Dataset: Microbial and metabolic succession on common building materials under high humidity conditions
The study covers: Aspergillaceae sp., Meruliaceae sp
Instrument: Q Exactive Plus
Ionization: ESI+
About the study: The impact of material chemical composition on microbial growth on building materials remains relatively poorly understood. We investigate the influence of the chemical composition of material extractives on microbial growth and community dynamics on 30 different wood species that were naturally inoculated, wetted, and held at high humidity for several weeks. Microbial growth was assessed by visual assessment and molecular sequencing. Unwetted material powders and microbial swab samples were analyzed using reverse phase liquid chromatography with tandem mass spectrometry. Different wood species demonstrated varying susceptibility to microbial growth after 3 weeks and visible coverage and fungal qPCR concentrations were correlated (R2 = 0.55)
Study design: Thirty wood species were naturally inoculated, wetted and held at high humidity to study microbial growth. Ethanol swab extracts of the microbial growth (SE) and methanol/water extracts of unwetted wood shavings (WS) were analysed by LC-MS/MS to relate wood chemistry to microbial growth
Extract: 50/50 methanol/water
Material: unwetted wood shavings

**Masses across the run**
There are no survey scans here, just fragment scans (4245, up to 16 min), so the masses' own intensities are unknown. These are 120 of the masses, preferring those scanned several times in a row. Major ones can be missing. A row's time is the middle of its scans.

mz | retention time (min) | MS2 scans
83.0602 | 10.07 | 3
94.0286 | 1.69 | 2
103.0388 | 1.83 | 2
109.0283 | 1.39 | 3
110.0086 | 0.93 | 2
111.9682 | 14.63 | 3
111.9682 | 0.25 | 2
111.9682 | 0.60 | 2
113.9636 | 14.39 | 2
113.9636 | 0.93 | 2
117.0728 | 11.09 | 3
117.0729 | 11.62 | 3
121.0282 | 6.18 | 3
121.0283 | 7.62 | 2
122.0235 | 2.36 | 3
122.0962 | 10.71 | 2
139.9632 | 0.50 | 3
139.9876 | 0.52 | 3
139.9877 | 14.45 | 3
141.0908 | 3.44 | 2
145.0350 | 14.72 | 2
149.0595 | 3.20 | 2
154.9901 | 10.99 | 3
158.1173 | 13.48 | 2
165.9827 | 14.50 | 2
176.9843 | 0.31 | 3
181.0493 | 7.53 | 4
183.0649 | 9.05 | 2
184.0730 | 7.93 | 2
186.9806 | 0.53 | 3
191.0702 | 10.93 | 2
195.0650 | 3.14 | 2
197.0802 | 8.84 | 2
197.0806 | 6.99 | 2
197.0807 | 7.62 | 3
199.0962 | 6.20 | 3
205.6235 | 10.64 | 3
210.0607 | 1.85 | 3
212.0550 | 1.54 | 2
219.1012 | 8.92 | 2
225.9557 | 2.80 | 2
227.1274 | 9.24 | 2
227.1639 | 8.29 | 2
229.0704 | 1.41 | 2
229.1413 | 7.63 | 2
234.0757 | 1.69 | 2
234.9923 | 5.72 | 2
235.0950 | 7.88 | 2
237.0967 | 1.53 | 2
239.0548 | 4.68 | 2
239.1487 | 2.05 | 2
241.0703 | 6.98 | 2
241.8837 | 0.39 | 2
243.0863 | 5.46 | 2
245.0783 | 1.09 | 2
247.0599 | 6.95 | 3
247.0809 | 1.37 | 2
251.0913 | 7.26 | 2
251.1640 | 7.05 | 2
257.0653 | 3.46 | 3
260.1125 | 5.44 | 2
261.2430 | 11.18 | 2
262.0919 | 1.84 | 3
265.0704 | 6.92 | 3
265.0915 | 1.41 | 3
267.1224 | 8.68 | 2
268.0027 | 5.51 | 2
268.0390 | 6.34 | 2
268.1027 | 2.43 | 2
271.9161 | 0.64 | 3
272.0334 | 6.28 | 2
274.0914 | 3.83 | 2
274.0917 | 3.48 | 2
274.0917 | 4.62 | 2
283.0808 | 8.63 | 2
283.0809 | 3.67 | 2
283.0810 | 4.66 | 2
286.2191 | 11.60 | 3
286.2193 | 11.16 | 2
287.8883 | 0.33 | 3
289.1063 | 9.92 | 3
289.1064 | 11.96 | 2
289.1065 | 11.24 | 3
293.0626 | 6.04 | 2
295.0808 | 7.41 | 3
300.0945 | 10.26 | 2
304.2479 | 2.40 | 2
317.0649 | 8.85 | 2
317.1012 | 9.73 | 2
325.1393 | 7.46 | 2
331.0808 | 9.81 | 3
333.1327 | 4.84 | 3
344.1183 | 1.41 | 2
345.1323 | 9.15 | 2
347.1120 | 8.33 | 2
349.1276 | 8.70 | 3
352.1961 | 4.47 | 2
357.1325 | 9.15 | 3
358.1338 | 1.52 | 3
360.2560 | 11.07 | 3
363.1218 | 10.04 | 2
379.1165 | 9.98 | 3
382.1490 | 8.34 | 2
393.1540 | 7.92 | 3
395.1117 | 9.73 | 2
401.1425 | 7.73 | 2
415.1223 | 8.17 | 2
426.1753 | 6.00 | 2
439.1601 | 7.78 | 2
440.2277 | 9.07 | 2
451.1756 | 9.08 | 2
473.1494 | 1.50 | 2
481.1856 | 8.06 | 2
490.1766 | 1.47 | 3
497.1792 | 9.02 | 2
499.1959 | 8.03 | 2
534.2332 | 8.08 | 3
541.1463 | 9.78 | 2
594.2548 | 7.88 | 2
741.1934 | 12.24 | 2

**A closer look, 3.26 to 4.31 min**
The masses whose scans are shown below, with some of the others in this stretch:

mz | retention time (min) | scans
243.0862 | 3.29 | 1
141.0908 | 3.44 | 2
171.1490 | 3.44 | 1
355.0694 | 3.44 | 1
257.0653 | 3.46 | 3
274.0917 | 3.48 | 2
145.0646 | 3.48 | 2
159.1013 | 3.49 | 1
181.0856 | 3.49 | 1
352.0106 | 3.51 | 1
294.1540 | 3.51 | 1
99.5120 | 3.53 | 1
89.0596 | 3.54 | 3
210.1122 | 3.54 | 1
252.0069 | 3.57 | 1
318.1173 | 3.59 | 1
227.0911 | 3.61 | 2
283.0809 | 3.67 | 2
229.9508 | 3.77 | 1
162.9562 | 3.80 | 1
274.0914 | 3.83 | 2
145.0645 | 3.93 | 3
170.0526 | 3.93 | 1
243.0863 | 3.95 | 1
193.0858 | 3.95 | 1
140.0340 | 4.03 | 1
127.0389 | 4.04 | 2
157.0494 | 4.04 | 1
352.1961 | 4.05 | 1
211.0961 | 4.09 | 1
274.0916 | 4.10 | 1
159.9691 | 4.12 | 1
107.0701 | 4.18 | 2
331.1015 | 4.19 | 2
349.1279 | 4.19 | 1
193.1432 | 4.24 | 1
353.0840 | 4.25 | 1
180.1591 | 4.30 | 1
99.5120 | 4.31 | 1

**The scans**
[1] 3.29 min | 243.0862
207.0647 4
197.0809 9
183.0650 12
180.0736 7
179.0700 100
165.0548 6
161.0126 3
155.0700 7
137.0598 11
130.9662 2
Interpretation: Likely formula C11H14O6 ([M+H]+, ion C11H15O6+). (p = 0.99).
Assigned peaks: 137.0598: C8H9O2+ | 155.0700: C8H11O3+ (C3H4O3 lost) | 165.0548: C9H9O3+ (C2H6O3 lost) | 179.0700: C10H11O3+ (CH2O2 + H2O lost) | 183.0650: C9H11O4+ (C2H4O2 lost) | 197.0809: C10H13O4+ (CH2O2 lost) | 207.0647: C11H11O4+ (2 H2O lost)

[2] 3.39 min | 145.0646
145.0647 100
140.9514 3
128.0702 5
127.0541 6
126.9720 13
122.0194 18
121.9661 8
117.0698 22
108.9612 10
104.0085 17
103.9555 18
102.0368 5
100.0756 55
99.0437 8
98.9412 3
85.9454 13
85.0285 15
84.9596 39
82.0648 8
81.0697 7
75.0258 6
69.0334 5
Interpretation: Ion formula probably C10H9O+. This spectrum alone may not be enough to confirm it. Some main peaks are unassigned, so the spectrum may be mixed.

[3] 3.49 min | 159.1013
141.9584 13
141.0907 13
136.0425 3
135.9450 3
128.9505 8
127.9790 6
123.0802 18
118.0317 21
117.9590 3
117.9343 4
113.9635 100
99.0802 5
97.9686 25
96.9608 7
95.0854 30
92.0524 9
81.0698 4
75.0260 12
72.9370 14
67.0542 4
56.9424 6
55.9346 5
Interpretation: Ion formula probably C8H15O3+. Another ion of the same compound would help confirm this. Some main peaks are unassigned, so the spectrum may be mixed.

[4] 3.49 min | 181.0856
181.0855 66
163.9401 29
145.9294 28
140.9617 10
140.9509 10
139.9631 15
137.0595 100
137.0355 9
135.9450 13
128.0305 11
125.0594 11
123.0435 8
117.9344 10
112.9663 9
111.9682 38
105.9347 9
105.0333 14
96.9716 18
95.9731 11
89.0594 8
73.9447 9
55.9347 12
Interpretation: The ion is C10H13O3+. A better scan would help confirm this.

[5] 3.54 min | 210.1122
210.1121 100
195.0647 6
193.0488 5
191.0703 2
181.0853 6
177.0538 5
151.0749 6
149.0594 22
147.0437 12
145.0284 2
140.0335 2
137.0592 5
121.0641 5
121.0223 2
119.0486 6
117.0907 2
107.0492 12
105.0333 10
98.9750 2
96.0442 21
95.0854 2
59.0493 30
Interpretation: Likely formula C11H15NO3 ([M+H]+, ion C11H16NO3+). (p = 0.82).
Assigned peaks: 59.0493: C3H7O+ | 95.0854: C7H11+ | 96.0442: C5H6NO+ | 105.0333: C7H5O+ | 107.0492: C7H7O+ | 117.0907: C6H13O2+ (C5H3NO lost) | 119.0486: C8H7O+ (C3H9NO2 lost) | 121.0641: C8H9O+ (C3H7NO2 lost) | 137.0592: C8H9O2+ (C3H7NO lost) | 140.0335: C6H6NO3+ (C5H10 lost) | 147.0437: C9H7O2+ | 149.0594: C9H9O2+ (C2H7NO lost) | 151.0749: C9H11O2+ (C2H5NO lost) | 181.0853: C10H13O3+ (CH3N lost) | 210.1121: C11H16NO3+ (precursor)

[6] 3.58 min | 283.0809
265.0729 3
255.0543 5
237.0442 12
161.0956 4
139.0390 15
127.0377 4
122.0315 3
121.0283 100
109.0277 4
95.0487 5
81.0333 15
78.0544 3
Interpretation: The ion is C13H15O7+. (p = 1.00).
Assigned peaks: 81.0333: C5H5O+ | 95.0487: C6H7O+ | 109.0277: C6H5O2+ | 121.0283: C7H5O2+ | 139.0390: C7H7O3+

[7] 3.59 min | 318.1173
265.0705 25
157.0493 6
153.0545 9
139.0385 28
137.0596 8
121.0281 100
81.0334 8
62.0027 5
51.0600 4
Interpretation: Likely formula C13H16O8 ([M+NH4]+, ion C13H20NO8+). (p = 0.94).
Assigned peaks: 81.0334: C5H5O+ | 121.0281: C7H5O2+ | 137.0596: C8H9O2+ | 139.0385: C7H7O3+ | 153.0545: C8H9O3+ | 157.0493: C7H9O4+ | 265.0705: C13H13O6+ (2 H2O + NH3 lost)

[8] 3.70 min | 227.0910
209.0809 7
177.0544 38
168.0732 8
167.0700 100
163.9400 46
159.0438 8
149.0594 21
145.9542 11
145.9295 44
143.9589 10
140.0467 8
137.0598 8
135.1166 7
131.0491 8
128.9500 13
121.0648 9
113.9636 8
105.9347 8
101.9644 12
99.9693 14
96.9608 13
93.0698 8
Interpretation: Likely formula C11H14O5 ([M+H]+, ion C11H15O5+). (p = 0.91).
Assigned peaks: 93.0698: C7H9+ | 121.0648: C8H9O+ | 131.0491: C9H7O+ | 137.0598: C8H9O2+ (C3H6O3 lost) | 149.0594: C9H9O2+ (C2H6O3 lost) | 159.0438: C10H7O2+ | 167.0700: C9H11O3+ (C2H4O2 lost) | 177.0544: C10H9O3+ | 209.0809: C11H13O4+ (H2O lost)

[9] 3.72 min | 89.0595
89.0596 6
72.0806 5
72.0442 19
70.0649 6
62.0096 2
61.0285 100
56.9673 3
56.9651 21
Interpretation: The ion is C4H9O2+. Possibly formed in the source. (p = 0.98).
Assigned peaks: 61.0285: C2H5O2+ (C2H4 lost) | 89.0596: C4H9O2+ (precursor)

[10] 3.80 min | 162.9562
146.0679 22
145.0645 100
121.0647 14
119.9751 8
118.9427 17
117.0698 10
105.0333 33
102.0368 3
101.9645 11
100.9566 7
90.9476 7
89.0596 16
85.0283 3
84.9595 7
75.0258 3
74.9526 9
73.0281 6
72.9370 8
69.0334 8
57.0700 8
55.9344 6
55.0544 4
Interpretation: Unknown.

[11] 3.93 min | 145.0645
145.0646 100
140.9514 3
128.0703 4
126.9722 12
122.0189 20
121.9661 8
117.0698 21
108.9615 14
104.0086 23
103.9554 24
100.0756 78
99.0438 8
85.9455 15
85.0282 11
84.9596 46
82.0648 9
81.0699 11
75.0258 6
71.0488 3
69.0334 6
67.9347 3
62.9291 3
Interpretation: Ion formula probably C10H9O+. Another ion of the same compound would help confirm this. Some main peaks are unassigned, so the spectrum may be mixed.

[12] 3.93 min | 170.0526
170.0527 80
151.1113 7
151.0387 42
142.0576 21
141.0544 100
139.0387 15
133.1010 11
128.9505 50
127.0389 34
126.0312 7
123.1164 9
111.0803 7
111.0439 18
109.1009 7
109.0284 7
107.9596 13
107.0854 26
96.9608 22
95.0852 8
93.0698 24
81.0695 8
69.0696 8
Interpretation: Likely formula C8H8O4 ([M+H]+, ion C8H9O4+). The selected precursor is its M+1 isotope peak. (p = 0.93)

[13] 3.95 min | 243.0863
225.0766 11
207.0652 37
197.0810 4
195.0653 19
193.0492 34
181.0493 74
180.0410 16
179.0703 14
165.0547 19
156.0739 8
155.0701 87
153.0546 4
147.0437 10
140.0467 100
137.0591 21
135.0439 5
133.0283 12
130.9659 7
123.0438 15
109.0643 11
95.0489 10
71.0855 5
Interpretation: Likely formula C11H14O6 ([M+H]+, ion C11H15O6+). (p = 0.99).
Ranked candidates for C11H14O6 [M+H]+: 2,3-dihydroxy-1-(4-hydroxy-3,5-dimethoxyphenyl)propan-1-one, COc1cc(C(=O)C(O)CO)cc(OC)c1O, p=0.48 | methyl 2-hydroxy-2-(4-hydroxy-3,5-dimethoxyphenyl)acetate, COC(=O)C(O)c1cc(OC)c(O)c(OC)c1, p=0.04 | something else, p=0.48
Assigned peaks: 71.0855: C5H11+ | 95.0489: C6H7O+ | 109.0643: C7H9O+ | 123.0438: C7H7O2+ | 133.0283: C8H5O2+ | 135.0439: C8H7O2+ | 137.0591: C8H9O2+ | 140.0467: C7H8O3+• | 147.0437: C9H7O2+ | 153.0546: C8H9O3+ (C3H6O3 lost) | 155.0701: C8H11O3+ (C3H4O3 lost) | 165.0547: C9H9O3+ (C2H6O3 lost) | 179.0703: C10H11O3+ (CH2O2 + H2O lost) | 180.0410: C9H8O4+• | 181.0493: C9H9O4+ (C2H6O2 lost) | 193.0492: C10H9O4+ | 195.0653: C10H11O4+ (CH4O2 lost) | 197.0810: C10H13O4+ (CH2O2 lost) | 207.0652: C11H11O4+ (2 H2O lost) | 225.0766: C11H13O5+ (H2O lost)

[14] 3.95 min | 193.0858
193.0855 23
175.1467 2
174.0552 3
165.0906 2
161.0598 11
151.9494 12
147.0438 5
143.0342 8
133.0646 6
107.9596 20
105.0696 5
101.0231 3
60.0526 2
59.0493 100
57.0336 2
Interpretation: The ion is C11H13O3+. (p = 0.99).
Assigned peaks: 59.0493: C3H7O+ | 105.0696: C8H9+ (C3H4O3 lost) | 133.0646: C9H9O+ (C2H4O2 lost) | 147.0438: C9H7O2+ (C2H6O lost) | 161.0598: C10H9O2+ (CH4O lost) | 193.0855: C11H13O3+ (precursor)

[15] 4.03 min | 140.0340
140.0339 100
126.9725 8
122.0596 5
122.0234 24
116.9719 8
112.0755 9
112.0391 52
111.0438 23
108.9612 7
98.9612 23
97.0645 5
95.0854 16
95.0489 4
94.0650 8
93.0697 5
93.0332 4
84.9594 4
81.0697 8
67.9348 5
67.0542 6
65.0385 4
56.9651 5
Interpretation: Likely formula C6H5NO3 ([M+H]+, ion C6H6NO3+).

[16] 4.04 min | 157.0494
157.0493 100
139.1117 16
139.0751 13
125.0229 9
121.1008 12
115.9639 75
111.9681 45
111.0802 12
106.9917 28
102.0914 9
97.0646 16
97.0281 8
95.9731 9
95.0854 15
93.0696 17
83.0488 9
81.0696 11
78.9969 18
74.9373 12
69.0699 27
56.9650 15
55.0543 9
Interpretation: The ion is C7H9O4+. Another ion of the same compound would help confirm this.

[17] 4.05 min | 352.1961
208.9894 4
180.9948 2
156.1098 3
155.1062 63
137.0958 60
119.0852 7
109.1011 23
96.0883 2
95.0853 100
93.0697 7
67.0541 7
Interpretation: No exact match. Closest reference: a known compound, CC1=C(COC2OC(CO)C(O)C(O)C2O)C(C(CO)C(=O)O)CC1 ([M+NH4]+ 380.1915), shifted by -27.9949 (-CO). So [M+NH4]+ of C15H26O8. The scaffold is a hypothesis.
Assigned peaks: 67.0541: C5H7+ | 93.0697: C7H9+ | 95.0853: C7H11+ | 109.1011: C8H13+ | 119.0852: C9H11+ | 137.0958: C9H13O+ | 155.1062: C9H15O2+

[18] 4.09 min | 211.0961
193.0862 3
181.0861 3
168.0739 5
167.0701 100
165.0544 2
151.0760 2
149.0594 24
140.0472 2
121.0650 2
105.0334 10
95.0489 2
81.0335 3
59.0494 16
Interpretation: The ion is C11H15O4+. (p = 0.99).
Assigned peaks: 59.0494: C3H7O+ | 105.0334: C7H5O+ | 149.0594: C9H9O2+ (C2H6O2 lost) | 167.0701: C9H11O3+ (C2H4O lost)

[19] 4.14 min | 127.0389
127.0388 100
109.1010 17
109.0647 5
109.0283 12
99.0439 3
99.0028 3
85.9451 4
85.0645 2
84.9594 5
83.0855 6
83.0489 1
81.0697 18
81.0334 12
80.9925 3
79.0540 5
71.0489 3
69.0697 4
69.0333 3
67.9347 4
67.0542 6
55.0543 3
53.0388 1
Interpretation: Ion formula probably C6H7O3+.

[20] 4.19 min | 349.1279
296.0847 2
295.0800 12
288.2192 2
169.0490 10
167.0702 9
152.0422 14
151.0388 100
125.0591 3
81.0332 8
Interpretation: Ion formula probably C18H21O7+. (p = 0.59).
Assigned peaks: 81.0332: C5H5O+ | 151.0388: C8H7O3+ | 167.0702: C9H11O3+ | 169.0490: C8H9O4+ | 295.0800: C14H15O7+ (C4H6 lost)

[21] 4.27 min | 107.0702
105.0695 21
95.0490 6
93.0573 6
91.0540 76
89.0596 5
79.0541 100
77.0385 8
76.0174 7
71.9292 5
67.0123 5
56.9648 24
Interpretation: The ion is C4H11O3+. Some main peaks are unassigned, so the spectrum may be mixed.

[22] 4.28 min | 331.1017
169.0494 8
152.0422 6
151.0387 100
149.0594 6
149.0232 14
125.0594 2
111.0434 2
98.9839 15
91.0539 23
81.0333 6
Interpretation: Ion formula probably C14H19O9+. (p = 0.68).
Assigned peaks: 81.0333: C5H5O+ | 91.0539: C7H7+ | 149.0232: C8H5O3+ | 149.0594: C9H9O2+ | 151.0387: C8H7O3+ | 169.0494: C8H9O4+

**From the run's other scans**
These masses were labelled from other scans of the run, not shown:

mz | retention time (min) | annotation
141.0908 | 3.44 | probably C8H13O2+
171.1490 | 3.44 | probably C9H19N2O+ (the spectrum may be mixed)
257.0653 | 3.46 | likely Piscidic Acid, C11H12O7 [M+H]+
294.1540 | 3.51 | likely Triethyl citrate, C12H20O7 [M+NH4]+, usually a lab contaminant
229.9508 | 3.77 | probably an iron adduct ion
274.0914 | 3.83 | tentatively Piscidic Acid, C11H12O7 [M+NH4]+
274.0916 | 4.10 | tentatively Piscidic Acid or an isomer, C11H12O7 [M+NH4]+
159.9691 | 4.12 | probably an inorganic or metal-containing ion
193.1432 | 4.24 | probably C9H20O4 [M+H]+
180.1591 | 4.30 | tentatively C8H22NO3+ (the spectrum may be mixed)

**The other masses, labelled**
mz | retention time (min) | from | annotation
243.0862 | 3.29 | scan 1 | probably C11H14O6 [M+H]+
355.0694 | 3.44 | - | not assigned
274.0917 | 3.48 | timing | probably [M+NH4]+ of the molecule that gives 257.0653 (likely Piscidic Acid)
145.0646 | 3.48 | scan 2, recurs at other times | tentatively C10H9O+ (the spectrum may be mixed) (perhaps background, or a peak's tail)
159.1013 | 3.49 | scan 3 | tentatively C8H15O3+ (the spectrum may be mixed)
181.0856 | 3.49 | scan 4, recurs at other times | probably C10H13O3+ (perhaps background, or a peak's tail)
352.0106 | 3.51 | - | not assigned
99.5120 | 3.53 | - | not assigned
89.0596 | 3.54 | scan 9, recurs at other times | C4H9O2+ (perhaps background, or a peak's tail)
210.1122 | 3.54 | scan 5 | probably C11H15NO3 [M+H]+
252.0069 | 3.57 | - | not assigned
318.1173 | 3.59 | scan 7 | probably C13H16O8 [M+NH4]+
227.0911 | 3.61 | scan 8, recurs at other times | probably C11H14O5 [M+H]+ (perhaps background, or a peak's tail)
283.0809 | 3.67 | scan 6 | C13H15O7+
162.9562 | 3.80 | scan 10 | not assigned
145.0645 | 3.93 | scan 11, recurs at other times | tentatively C10H9O+ (the spectrum may be mixed) (perhaps background, or a peak's tail)
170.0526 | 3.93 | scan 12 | perhaps an isotope peak of C8H9O4+
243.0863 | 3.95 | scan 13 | probably C11H14O6 [M+H]+
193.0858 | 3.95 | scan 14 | C11H13O3+
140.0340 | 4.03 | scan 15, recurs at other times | probably C6H5NO3 [M+H]+ (perhaps background, or a peak's tail)
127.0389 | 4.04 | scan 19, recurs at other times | tentatively C6H7O3+ (perhaps background, or a peak's tail)
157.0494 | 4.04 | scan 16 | probably C7H9O4+
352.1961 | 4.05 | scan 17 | probably C15H26O8 [M+NH4]+
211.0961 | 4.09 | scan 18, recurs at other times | C11H15O4+ (perhaps background, or a peak's tail)
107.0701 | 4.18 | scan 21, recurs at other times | probably C4H11O3+ (the spectrum may be mixed) (perhaps background, or a peak's tail)
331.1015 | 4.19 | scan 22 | tentatively C14H19O9+
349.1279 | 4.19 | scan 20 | tentatively C18H21O7+
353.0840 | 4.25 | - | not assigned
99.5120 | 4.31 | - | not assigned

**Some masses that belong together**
- At 3.46 min, 2 masses probably come from one molecule, likely Piscidic Acid (C11H12O7): 257.0653 [M+H]+ and 274.0917 [M+NH4]+.